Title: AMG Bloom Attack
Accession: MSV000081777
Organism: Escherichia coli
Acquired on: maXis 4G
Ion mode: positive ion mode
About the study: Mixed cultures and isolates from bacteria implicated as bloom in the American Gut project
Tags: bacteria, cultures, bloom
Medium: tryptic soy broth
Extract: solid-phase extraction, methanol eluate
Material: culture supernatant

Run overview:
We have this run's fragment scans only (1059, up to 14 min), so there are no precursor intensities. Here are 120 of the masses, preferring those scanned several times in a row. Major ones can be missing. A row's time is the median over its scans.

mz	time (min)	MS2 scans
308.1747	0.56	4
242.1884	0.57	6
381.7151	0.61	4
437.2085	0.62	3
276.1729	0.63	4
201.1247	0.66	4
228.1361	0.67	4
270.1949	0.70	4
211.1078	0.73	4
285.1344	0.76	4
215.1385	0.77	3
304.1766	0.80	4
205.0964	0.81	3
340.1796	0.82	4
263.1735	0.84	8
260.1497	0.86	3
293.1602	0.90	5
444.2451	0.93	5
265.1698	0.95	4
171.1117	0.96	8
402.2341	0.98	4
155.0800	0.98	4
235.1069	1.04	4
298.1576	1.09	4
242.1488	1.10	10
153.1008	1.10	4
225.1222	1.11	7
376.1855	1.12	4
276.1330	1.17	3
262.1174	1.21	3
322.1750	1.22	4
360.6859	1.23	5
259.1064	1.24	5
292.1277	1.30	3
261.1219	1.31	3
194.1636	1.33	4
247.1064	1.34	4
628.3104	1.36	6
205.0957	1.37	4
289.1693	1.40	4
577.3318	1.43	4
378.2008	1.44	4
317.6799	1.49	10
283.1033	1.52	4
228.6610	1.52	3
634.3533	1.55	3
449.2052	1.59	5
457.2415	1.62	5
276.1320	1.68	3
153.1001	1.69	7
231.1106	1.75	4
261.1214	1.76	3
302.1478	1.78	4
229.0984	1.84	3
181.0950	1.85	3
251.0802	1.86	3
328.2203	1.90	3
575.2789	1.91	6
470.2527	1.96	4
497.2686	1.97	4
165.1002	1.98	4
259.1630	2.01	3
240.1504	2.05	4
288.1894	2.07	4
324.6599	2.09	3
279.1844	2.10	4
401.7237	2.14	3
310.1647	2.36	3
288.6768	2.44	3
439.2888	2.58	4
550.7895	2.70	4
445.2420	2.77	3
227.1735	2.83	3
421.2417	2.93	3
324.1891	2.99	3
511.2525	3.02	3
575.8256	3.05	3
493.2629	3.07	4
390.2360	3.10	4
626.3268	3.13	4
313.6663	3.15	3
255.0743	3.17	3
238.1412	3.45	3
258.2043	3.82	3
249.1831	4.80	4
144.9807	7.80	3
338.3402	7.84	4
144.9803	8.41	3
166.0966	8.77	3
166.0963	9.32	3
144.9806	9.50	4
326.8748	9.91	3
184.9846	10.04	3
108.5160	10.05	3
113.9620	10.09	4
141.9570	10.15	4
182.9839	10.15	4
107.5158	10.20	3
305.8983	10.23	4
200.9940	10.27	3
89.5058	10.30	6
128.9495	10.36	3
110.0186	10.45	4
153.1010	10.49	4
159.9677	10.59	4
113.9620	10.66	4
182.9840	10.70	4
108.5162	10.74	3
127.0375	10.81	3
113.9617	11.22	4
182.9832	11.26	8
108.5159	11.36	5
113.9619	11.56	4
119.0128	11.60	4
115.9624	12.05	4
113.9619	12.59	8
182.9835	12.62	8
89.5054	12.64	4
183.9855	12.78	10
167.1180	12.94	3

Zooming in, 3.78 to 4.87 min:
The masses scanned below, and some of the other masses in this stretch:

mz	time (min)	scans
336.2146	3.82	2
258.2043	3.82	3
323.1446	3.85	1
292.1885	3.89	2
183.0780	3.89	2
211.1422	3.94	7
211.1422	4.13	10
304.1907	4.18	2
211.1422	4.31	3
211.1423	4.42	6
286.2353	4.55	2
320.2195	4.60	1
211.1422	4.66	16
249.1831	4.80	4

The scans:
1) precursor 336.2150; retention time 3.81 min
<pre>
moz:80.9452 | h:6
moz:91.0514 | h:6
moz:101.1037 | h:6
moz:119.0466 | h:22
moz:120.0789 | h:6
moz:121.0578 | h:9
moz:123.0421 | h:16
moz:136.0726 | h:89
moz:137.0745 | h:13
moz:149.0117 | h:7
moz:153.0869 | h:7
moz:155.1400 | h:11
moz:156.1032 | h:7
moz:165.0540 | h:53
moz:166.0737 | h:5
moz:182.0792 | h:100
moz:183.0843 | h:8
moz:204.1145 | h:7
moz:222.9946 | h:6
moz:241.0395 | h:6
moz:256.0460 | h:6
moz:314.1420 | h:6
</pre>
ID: [M+H]+ of C19H29NO4, probably C10:0 N-Acyl Tyrosine, CCCCCCCCCC(=O)NC(Cc1ccc(O)cc1)C(=O)O. Class: Carboxylic acids and derivatives.
Possible structures for C19H29NO4 [M+H]+ (probability):
C10:0 N-Acyl Tyrosine, CCCCCCCCCC(=O)NC(Cc1ccc(O)cc1)C(=O)O, p=73%
other, p=27%
Annotated peaks:
182.0792: C9H12NO3+ from *NC(Cc1ccc(O)cc1)C(=O)O
165.0540: C9H9O3+ from *C(Cc1ccc(O)cc1)C(=O)O
156.1032: C8H14NO2+
123.0421: C7H7O2+
120.0789: C8H10N+ phenylalanine immonium

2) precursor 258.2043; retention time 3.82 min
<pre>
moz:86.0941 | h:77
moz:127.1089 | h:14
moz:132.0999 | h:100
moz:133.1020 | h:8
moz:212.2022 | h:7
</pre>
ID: Likely formula C14H27NO3 ([M+H]+, ion C14H28NO3+). Class: Carboxylic acids and derivatives. This scan alone may not settle the call.
Annotated peaks:
212.2022: C13H26NO+ (loss of CH2O2)
132.0999: C6H14NO2+

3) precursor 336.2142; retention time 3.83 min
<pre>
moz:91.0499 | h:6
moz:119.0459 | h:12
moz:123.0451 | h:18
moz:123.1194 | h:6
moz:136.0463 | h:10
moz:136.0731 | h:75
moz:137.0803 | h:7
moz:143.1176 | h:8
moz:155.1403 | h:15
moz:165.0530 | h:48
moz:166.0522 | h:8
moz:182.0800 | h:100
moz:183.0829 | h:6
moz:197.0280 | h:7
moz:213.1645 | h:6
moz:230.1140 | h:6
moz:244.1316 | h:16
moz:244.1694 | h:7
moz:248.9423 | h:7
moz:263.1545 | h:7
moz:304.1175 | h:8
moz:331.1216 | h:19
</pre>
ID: Tentatively C10:0 N-Acyl Tyrosine, CCCCCCCCCC(=O)NC(Cc1ccc(O)cc1)C(=O)O or a related isomer (C19H29NO4, [M+H]+). This scan alone may not settle the call.
Possible structures for C19H29NO4 [M+H]+ (probability):
C10:0 N-Acyl Tyrosine, CCCCCCCCCC(=O)NC(Cc1ccc(O)cc1)C(=O)O, p=35%
other, p=65%
Annotated peaks:
244.1694: C16H22NO+ (loss of C3H8O3)
213.1645: C16H21+
182.0800: C9H12NO3+
165.0530: C9H9O3+
137.0803: C5H13O4+
123.0451: C7H7O2+

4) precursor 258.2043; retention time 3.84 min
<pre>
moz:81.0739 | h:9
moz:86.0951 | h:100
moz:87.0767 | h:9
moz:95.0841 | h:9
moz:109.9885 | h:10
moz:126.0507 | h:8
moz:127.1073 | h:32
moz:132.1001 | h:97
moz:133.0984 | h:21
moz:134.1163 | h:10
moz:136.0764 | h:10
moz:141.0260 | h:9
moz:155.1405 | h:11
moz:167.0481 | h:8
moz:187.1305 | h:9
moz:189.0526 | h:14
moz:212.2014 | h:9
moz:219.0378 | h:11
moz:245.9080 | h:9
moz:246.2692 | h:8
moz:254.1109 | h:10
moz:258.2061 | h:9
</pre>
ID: Likely formula C14H27NO3 ([M+H]+, ion C14H28NO3+). Class: Carboxylic acids and derivatives.
Possible structures for C14H27NO3 [M+H]+ (probability):
Leu-C8:0, CCCCCCCC(=O)NC(CC(C)C)C(=O)O, p=5%
2-(octanoylamino)hexanoic acid, CCCCCCCC(=O)NC(CCCC)C(=O)O, p=4%
3-methyl-2-(octanoylamino)pentanoic acid, CCCCCCCC(=O)NC(C(=O)O)C(C)CC (in silico), p=4%
other, p=87%
Annotated peaks:
258.2061: C14H28NO3+ (precursor)
212.2014: C13H26NO+ (loss of CH2O2)
187.1305: C10H19O3+ (loss of C4H9N)
136.0764: C8H10NO+
134.1163: C6H16NO2+
132.1001: C6H14NO2+
95.0841: C7H11+
86.0951: C5H12N+

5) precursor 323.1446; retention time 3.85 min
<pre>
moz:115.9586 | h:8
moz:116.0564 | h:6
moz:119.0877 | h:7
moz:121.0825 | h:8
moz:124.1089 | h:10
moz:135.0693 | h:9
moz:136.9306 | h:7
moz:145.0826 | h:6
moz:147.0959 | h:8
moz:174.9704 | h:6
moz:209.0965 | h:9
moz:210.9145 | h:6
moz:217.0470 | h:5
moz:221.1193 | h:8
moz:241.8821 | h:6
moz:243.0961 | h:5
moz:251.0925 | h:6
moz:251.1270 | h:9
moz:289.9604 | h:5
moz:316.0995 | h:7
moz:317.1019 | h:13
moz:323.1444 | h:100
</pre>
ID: Ion formula probably C15H24NaO6+. Another ion of the same compound would help confirm this.

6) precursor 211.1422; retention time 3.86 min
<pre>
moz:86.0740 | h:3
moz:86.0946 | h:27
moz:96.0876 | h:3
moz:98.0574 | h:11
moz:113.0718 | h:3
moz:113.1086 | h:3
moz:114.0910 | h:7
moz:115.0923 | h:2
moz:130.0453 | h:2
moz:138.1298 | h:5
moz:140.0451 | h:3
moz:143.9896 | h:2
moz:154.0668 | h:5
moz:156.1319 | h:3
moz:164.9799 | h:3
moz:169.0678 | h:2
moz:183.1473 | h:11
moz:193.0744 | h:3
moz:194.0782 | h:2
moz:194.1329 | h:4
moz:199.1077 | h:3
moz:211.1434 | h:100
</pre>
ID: Tentatively Cyclo(proline-leucine), CC(C)CC1NC(=O)C2CCCN2C1=O or a related isomer (C11H18N2O2, [M+H]+). Class: Carboxylic acids and derivatives.
Possible structures for C11H18N2O2 [M+H]+ (probability):
Cyclo(proline-leucine), CC(C)CC1NC(=O)C2CCCN2C1=O, p=39%
other, p=61%
Annotated peaks:
211.1434: C11H19N2O2+ (precursor)
183.1473: C10H19N2O+ (loss of CO)
114.0910: C6H12NO+ (loss of C5H7NO)
113.1086: C6H13N2+ (loss of C5H6O2)
113.0718: C5H9N2O+ (loss of C6H10O)
86.0946: C5H12N+

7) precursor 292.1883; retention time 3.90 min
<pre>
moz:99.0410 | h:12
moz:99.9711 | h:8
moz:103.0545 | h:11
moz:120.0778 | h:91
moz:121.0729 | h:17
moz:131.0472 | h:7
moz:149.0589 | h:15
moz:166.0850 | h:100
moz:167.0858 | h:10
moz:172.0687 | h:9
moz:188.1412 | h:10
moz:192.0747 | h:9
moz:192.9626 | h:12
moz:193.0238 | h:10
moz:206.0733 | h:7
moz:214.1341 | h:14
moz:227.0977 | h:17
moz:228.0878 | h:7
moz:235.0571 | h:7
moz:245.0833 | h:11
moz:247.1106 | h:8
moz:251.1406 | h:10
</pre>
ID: Likely Phe-C8:0, CCCCCCCC(=O)NC(Cc1ccccc1)C(=O)O or a close isomer (C17H25NO3, [M+H]+). Class: Carboxylic acids and derivatives.
Possible structures for C17H25NO3 [M+H]+ (probability):
Phe-C8:0, CCCCCCCC(=O)NC(Cc1ccccc1)C(=O)O, p=43%
other, p=57%
Annotated peaks:
188.1412: C13H18N+
166.0850: C9H12NO2+
149.0589: C9H9O2+
131.0472: C9H7O+
103.0545: C8H7+

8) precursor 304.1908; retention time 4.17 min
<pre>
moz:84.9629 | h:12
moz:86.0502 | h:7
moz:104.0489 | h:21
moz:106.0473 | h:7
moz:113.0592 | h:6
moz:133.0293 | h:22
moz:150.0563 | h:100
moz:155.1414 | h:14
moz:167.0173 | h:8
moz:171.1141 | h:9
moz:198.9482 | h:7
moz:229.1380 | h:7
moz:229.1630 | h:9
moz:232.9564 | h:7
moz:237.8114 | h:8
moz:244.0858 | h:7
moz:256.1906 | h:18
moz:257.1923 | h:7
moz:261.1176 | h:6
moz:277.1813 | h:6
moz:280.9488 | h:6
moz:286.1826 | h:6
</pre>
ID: Ion formula probably C18H26NO3+.

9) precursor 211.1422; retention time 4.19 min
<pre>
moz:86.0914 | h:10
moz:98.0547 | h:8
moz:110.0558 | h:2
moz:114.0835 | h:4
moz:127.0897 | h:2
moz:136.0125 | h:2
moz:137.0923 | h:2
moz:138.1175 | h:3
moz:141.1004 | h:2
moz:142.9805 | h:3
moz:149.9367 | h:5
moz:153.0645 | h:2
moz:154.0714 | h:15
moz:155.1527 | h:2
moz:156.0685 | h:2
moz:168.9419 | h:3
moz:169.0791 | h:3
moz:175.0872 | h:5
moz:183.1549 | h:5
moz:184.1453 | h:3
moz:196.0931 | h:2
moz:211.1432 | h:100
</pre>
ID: Ion formula C11H19N2O2+; adduct and structure open. This scan alone may not settle the call.

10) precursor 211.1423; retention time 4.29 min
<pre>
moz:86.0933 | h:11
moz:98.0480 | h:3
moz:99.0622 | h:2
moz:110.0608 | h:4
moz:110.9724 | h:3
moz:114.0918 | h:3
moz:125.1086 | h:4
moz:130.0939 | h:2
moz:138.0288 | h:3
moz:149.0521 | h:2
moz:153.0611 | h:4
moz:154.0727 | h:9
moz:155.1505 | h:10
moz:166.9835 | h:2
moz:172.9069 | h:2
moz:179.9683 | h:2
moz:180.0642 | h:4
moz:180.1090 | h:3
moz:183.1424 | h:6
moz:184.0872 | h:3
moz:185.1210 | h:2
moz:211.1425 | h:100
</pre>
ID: Ion formula C11H19N2O2+; adduct and structure open. This scan alone may not settle the call.

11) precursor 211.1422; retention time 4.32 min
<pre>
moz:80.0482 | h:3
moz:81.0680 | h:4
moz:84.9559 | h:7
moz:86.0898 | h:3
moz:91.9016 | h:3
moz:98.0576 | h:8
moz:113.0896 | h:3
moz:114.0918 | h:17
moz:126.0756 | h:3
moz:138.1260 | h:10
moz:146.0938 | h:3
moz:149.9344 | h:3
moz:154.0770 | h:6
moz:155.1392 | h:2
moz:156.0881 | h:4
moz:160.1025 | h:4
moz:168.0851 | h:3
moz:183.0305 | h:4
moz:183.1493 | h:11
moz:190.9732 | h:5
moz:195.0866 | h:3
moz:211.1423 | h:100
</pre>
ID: Tentatively Cyclo(proline-leucine), CC(C)CC1NC(=O)C2CCCN2C1=O or a related isomer (C11H18N2O2, [M+H]+).

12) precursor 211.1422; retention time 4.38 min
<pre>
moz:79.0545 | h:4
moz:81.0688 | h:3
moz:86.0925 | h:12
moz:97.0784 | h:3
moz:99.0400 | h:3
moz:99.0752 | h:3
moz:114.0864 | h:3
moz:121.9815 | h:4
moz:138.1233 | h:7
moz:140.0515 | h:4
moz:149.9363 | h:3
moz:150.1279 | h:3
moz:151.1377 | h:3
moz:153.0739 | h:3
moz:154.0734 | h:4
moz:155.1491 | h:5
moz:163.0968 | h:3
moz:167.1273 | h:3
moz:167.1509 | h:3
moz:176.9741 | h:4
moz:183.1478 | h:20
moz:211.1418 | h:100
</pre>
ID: Ion formula C11H19N2O2+; adduct and structure open. This scan alone may not settle the call.

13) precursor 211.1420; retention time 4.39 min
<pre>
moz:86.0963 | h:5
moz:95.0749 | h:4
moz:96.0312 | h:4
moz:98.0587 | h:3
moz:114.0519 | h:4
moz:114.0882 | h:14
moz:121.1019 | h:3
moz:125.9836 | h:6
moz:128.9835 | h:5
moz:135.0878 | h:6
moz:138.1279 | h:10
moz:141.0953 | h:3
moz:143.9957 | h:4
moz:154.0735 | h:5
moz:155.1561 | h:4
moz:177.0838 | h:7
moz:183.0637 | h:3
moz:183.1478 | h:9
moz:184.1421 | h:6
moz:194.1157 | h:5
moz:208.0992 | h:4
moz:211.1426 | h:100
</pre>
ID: Ion formula C11H19N2O2+; adduct and structure open. This scan alone may not settle the call.

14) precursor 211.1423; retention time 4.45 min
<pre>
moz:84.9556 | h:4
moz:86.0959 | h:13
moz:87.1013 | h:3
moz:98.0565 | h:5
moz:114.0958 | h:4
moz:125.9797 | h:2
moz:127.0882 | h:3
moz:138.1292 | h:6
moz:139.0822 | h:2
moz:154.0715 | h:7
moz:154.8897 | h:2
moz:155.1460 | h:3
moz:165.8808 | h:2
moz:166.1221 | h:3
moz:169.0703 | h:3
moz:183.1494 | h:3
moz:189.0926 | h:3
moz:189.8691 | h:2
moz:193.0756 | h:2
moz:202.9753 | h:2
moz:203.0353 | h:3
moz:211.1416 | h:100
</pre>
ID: Tentatively Cyclo(proline-leucine), CC(C)CC1NC(=O)C2CCCN2C1=O or a related isomer (C11H18N2O2, [M+H]+).

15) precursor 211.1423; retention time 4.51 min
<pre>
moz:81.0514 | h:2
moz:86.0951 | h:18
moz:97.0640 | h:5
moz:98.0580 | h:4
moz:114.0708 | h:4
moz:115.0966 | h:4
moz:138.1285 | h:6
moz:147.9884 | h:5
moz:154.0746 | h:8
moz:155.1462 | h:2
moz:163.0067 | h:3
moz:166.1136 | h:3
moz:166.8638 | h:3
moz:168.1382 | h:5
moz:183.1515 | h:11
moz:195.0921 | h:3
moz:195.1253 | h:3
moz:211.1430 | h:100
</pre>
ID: Tentatively Cyclo(proline-leucine), CC(C)CC1NC(=O)C2CCCN2C1=O or a related isomer (C11H18N2O2, [M+H]+). Class: Carboxylic acids and derivatives. This scan alone may not settle the call.
Possible structures for C11H18N2O2 [M+H]+ (probability):
Cyclo(proline-leucine), CC(C)CC1NC(=O)C2CCCN2C1=O, p=39%
CCCCC1NC(=O)C2CCCN2C1=O, p=4%
other, p=57%
Annotated peaks:
211.1430: C11H19N2O2+ (precursor)
168.1382: C10H18NO+ (loss of HNCO)
138.1285: C9H16N+ (loss of C2H3NO2)
97.0640: C6H9O+
86.0951: C5H12N+

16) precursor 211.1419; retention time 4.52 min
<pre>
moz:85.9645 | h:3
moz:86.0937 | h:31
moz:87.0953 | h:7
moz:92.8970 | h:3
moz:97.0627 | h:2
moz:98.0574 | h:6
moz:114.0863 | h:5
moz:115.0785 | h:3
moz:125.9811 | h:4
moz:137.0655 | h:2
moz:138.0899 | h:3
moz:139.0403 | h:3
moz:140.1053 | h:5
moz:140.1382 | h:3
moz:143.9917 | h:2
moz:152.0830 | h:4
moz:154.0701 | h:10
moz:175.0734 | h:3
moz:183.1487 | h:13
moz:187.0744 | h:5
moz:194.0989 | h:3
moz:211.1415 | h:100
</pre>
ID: Ion formula C11H19N2O2+; adduct and structure open. This scan alone may not settle the call.

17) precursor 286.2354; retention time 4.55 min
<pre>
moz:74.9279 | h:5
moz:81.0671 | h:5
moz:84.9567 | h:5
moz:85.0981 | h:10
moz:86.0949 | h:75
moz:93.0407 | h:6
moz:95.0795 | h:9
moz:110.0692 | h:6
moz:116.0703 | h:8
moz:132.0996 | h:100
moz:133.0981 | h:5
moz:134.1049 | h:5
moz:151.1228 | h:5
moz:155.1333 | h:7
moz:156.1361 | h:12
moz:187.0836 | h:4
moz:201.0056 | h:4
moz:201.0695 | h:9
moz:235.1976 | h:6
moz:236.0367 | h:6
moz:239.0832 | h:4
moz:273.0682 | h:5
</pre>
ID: Ion formula probably C16H32NO3+. Much of the strong signal is not assigned to this ion.

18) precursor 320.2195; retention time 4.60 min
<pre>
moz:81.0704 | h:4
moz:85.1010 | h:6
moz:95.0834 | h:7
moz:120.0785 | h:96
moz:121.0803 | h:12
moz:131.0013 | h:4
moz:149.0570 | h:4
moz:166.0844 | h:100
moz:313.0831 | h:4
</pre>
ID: Tentatively Phe-C10:0, CCCCCCCCCC(=O)NC(Cc1ccccc1)C(=O)O (C19H29NO3, [M+H]+). Class: Carboxylic acids and derivatives.
Possible structures for C19H29NO3 [M+H]+ (probability):
Phe-C10:0, CCCCCCCCCC(=O)NC(Cc1ccccc1)C(=O)O, p=54%
2-(3,7-dimethyloctanoylamino)-3-phenylpropanoic acid, CC(C)CCCC(C)CC(=O)NC(Cc1ccccc1)C(=O)O, p=9%
other, p=37%
Annotated peaks:
166.0844: C9H12NO2+
85.1010: C6H13+
81.0704: C6H9+

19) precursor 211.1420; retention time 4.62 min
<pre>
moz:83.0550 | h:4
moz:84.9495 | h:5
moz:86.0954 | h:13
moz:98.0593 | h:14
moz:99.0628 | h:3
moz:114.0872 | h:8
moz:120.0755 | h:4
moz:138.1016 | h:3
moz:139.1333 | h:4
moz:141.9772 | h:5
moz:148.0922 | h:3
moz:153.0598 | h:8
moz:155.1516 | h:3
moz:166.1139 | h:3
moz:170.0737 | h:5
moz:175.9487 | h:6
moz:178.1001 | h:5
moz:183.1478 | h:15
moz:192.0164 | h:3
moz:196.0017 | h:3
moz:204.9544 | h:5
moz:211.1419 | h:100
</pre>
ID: Ion formula C11H19N2O2+; adduct and structure open. This scan alone may not settle the call.

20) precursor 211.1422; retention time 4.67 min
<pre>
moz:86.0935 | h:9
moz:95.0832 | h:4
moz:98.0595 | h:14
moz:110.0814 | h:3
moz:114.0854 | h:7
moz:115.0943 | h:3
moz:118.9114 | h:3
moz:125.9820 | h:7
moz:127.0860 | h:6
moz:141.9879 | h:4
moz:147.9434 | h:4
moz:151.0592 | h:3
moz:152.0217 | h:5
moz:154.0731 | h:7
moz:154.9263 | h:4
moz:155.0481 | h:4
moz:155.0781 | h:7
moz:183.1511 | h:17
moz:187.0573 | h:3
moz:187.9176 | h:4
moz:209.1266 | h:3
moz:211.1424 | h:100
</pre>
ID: Ion formula C11H19N2O2+; adduct and structure open. This scan alone may not settle the call.

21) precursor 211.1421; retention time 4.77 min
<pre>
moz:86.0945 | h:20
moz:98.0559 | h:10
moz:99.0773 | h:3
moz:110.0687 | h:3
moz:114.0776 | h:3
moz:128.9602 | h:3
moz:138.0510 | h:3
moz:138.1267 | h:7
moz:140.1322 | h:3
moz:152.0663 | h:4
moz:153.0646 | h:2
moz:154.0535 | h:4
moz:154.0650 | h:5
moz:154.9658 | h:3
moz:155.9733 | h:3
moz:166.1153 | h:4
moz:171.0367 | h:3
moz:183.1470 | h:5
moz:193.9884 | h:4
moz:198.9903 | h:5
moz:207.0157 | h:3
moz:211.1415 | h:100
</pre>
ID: Ion formula C11H19N2O2+; adduct and structure open. This scan alone may not settle the call.

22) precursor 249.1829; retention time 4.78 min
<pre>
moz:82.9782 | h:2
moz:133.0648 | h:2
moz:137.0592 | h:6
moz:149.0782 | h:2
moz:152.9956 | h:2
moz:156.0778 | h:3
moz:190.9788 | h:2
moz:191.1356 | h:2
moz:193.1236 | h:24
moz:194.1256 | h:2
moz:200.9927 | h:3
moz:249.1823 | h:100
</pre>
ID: Ion formula probably C16H25O2+. This scan alone may not settle the call.
Annotated peaks:
249.1823: C16H25O2+ (precursor)
193.1236: C12H17O2+ (loss of C4H8)
137.0592: C8H9O2+
133.0648: C9H9O+

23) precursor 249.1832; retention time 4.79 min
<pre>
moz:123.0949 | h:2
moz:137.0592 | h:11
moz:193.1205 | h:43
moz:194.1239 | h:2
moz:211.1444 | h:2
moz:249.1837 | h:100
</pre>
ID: Ion formula probably C16H25O2+. This scan alone may not settle the call.
Annotated peaks:
249.1837: C16H25O2+ (precursor)
193.1205: C12H17O2+ (loss of C4H8)
137.0592: C8H9O2+

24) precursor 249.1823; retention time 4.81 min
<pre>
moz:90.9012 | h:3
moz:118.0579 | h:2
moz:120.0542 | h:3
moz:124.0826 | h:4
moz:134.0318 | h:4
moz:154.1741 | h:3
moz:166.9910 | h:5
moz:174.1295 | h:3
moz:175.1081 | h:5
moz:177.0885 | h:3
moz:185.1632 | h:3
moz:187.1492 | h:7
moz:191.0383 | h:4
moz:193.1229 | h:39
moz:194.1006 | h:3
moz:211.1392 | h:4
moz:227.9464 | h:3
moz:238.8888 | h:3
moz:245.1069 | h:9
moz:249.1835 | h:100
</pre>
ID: Tentatively 3',5'-Bis(tert-butyl)-4'-hydroxyacetophenone, CC(=O)c1cc(C(C)(C)C)c(O)c(C(C)(C)C)c1 (C16H24O2, [M+H]+). This scan alone may not settle the call.
Possible structures for C16H24O2 [M+H]+ (probability):
3',5'-Bis(tert-butyl)-4'-hydroxyacetophenone, CC(=O)c1cc(C(C)(C)C)c(O)c(C(C)(C)C)c1, p=60%
other, p=40%
Annotated peaks:
249.1835: C16H25O2+ (precursor)
193.1229: C12H17O2+ (loss of C4H8)
187.1492: C14H19+ (loss of C2H6O2)

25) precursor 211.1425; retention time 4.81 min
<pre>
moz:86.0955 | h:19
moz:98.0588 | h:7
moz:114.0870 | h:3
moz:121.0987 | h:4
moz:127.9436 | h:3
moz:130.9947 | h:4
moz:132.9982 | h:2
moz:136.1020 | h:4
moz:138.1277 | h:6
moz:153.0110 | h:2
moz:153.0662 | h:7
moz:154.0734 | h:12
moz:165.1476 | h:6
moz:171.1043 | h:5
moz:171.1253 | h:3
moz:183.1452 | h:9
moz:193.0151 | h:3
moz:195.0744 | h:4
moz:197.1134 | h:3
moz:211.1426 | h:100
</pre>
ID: Tentatively Cyclo(proline-leucine), CC(C)CC1NC(=O)C2CCCN2C1=O or a related isomer (C11H18N2O2, [M+H]+). Class: Carboxylic acids and derivatives.
Possible structures for C11H18N2O2 [M+H]+ (probability):
Cyclo(proline-leucine), CC(C)CC1NC(=O)C2CCCN2C1=O, p=39%
other, p=61%
Annotated peaks:
211.1426: C11H19N2O2+ (precursor)
153.0662: C7H9N2O2+ (loss of C4H10)
138.1277: C9H16N+ (loss of C2H3NO2)
98.0588: C5H8NO+
86.0955: C5H12N+

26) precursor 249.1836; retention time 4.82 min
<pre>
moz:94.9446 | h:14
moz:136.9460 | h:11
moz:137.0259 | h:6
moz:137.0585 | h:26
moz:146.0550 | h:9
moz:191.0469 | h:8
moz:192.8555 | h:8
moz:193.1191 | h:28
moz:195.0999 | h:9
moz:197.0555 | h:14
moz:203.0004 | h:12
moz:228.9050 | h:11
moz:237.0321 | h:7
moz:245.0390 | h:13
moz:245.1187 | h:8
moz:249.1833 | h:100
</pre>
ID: Ion formula probably C16H25O2+. This scan alone may not settle the call.

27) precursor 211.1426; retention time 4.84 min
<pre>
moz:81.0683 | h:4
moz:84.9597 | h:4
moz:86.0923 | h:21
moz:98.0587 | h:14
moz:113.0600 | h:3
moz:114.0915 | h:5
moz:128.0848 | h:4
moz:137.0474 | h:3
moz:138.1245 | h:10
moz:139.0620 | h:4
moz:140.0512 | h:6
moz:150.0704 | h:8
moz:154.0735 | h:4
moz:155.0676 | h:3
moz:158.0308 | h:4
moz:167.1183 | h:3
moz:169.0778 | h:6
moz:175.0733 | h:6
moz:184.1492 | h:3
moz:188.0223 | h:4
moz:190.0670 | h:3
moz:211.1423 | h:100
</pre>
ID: Ion formula C11H19N2O2+; adduct and structure open. This scan alone may not settle the call.

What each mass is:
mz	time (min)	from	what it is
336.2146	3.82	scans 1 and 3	likely C10:0 N-Acyl Tyrosine, C19H29NO4 [M+H]+
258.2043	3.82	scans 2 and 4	probably C14H27NO3 [M+H]+
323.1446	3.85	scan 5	tentatively C15H24NaO6+
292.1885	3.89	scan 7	likely Phe-C8:0 or an isomer, C17H25NO3 [M+H]+
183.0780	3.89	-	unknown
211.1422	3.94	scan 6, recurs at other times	tentatively Cyclo(proline-leucine) or an isomer, C11H18N2O2 [M+H]+ (perhaps background, or a peak's tail)
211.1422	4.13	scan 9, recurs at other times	probably C11H19N2O2+ (perhaps background, or a peak's tail)
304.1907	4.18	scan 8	tentatively C18H26NO3+
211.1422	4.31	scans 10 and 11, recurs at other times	tentatively Cyclo(proline-leucine) or an isomer, C11H18N2O2 [M+H]+ (perhaps background, or a peak's tail)
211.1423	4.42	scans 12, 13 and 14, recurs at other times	tentatively Cyclo(proline-leucine) or an isomer, C11H18N2O2 [M+H]+ (perhaps background, or a peak's tail)
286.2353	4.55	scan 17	tentatively C16H32NO3+ (the spectrum may be mixed)
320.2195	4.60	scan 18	tentatively Phe-C10:0, C19H29NO3 [M+H]+
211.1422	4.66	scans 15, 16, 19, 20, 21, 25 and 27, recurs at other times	tentatively Cyclo(proline-leucine) or an isomer, C11H18N2O2 [M+H]+ (perhaps background, or a peak's tail)
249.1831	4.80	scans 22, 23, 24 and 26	tentatively 3',5'-Bis(tert-butyl)-4'-hydroxyacetophenone, C16H24O2 [M+H]+, usually a lab contaminant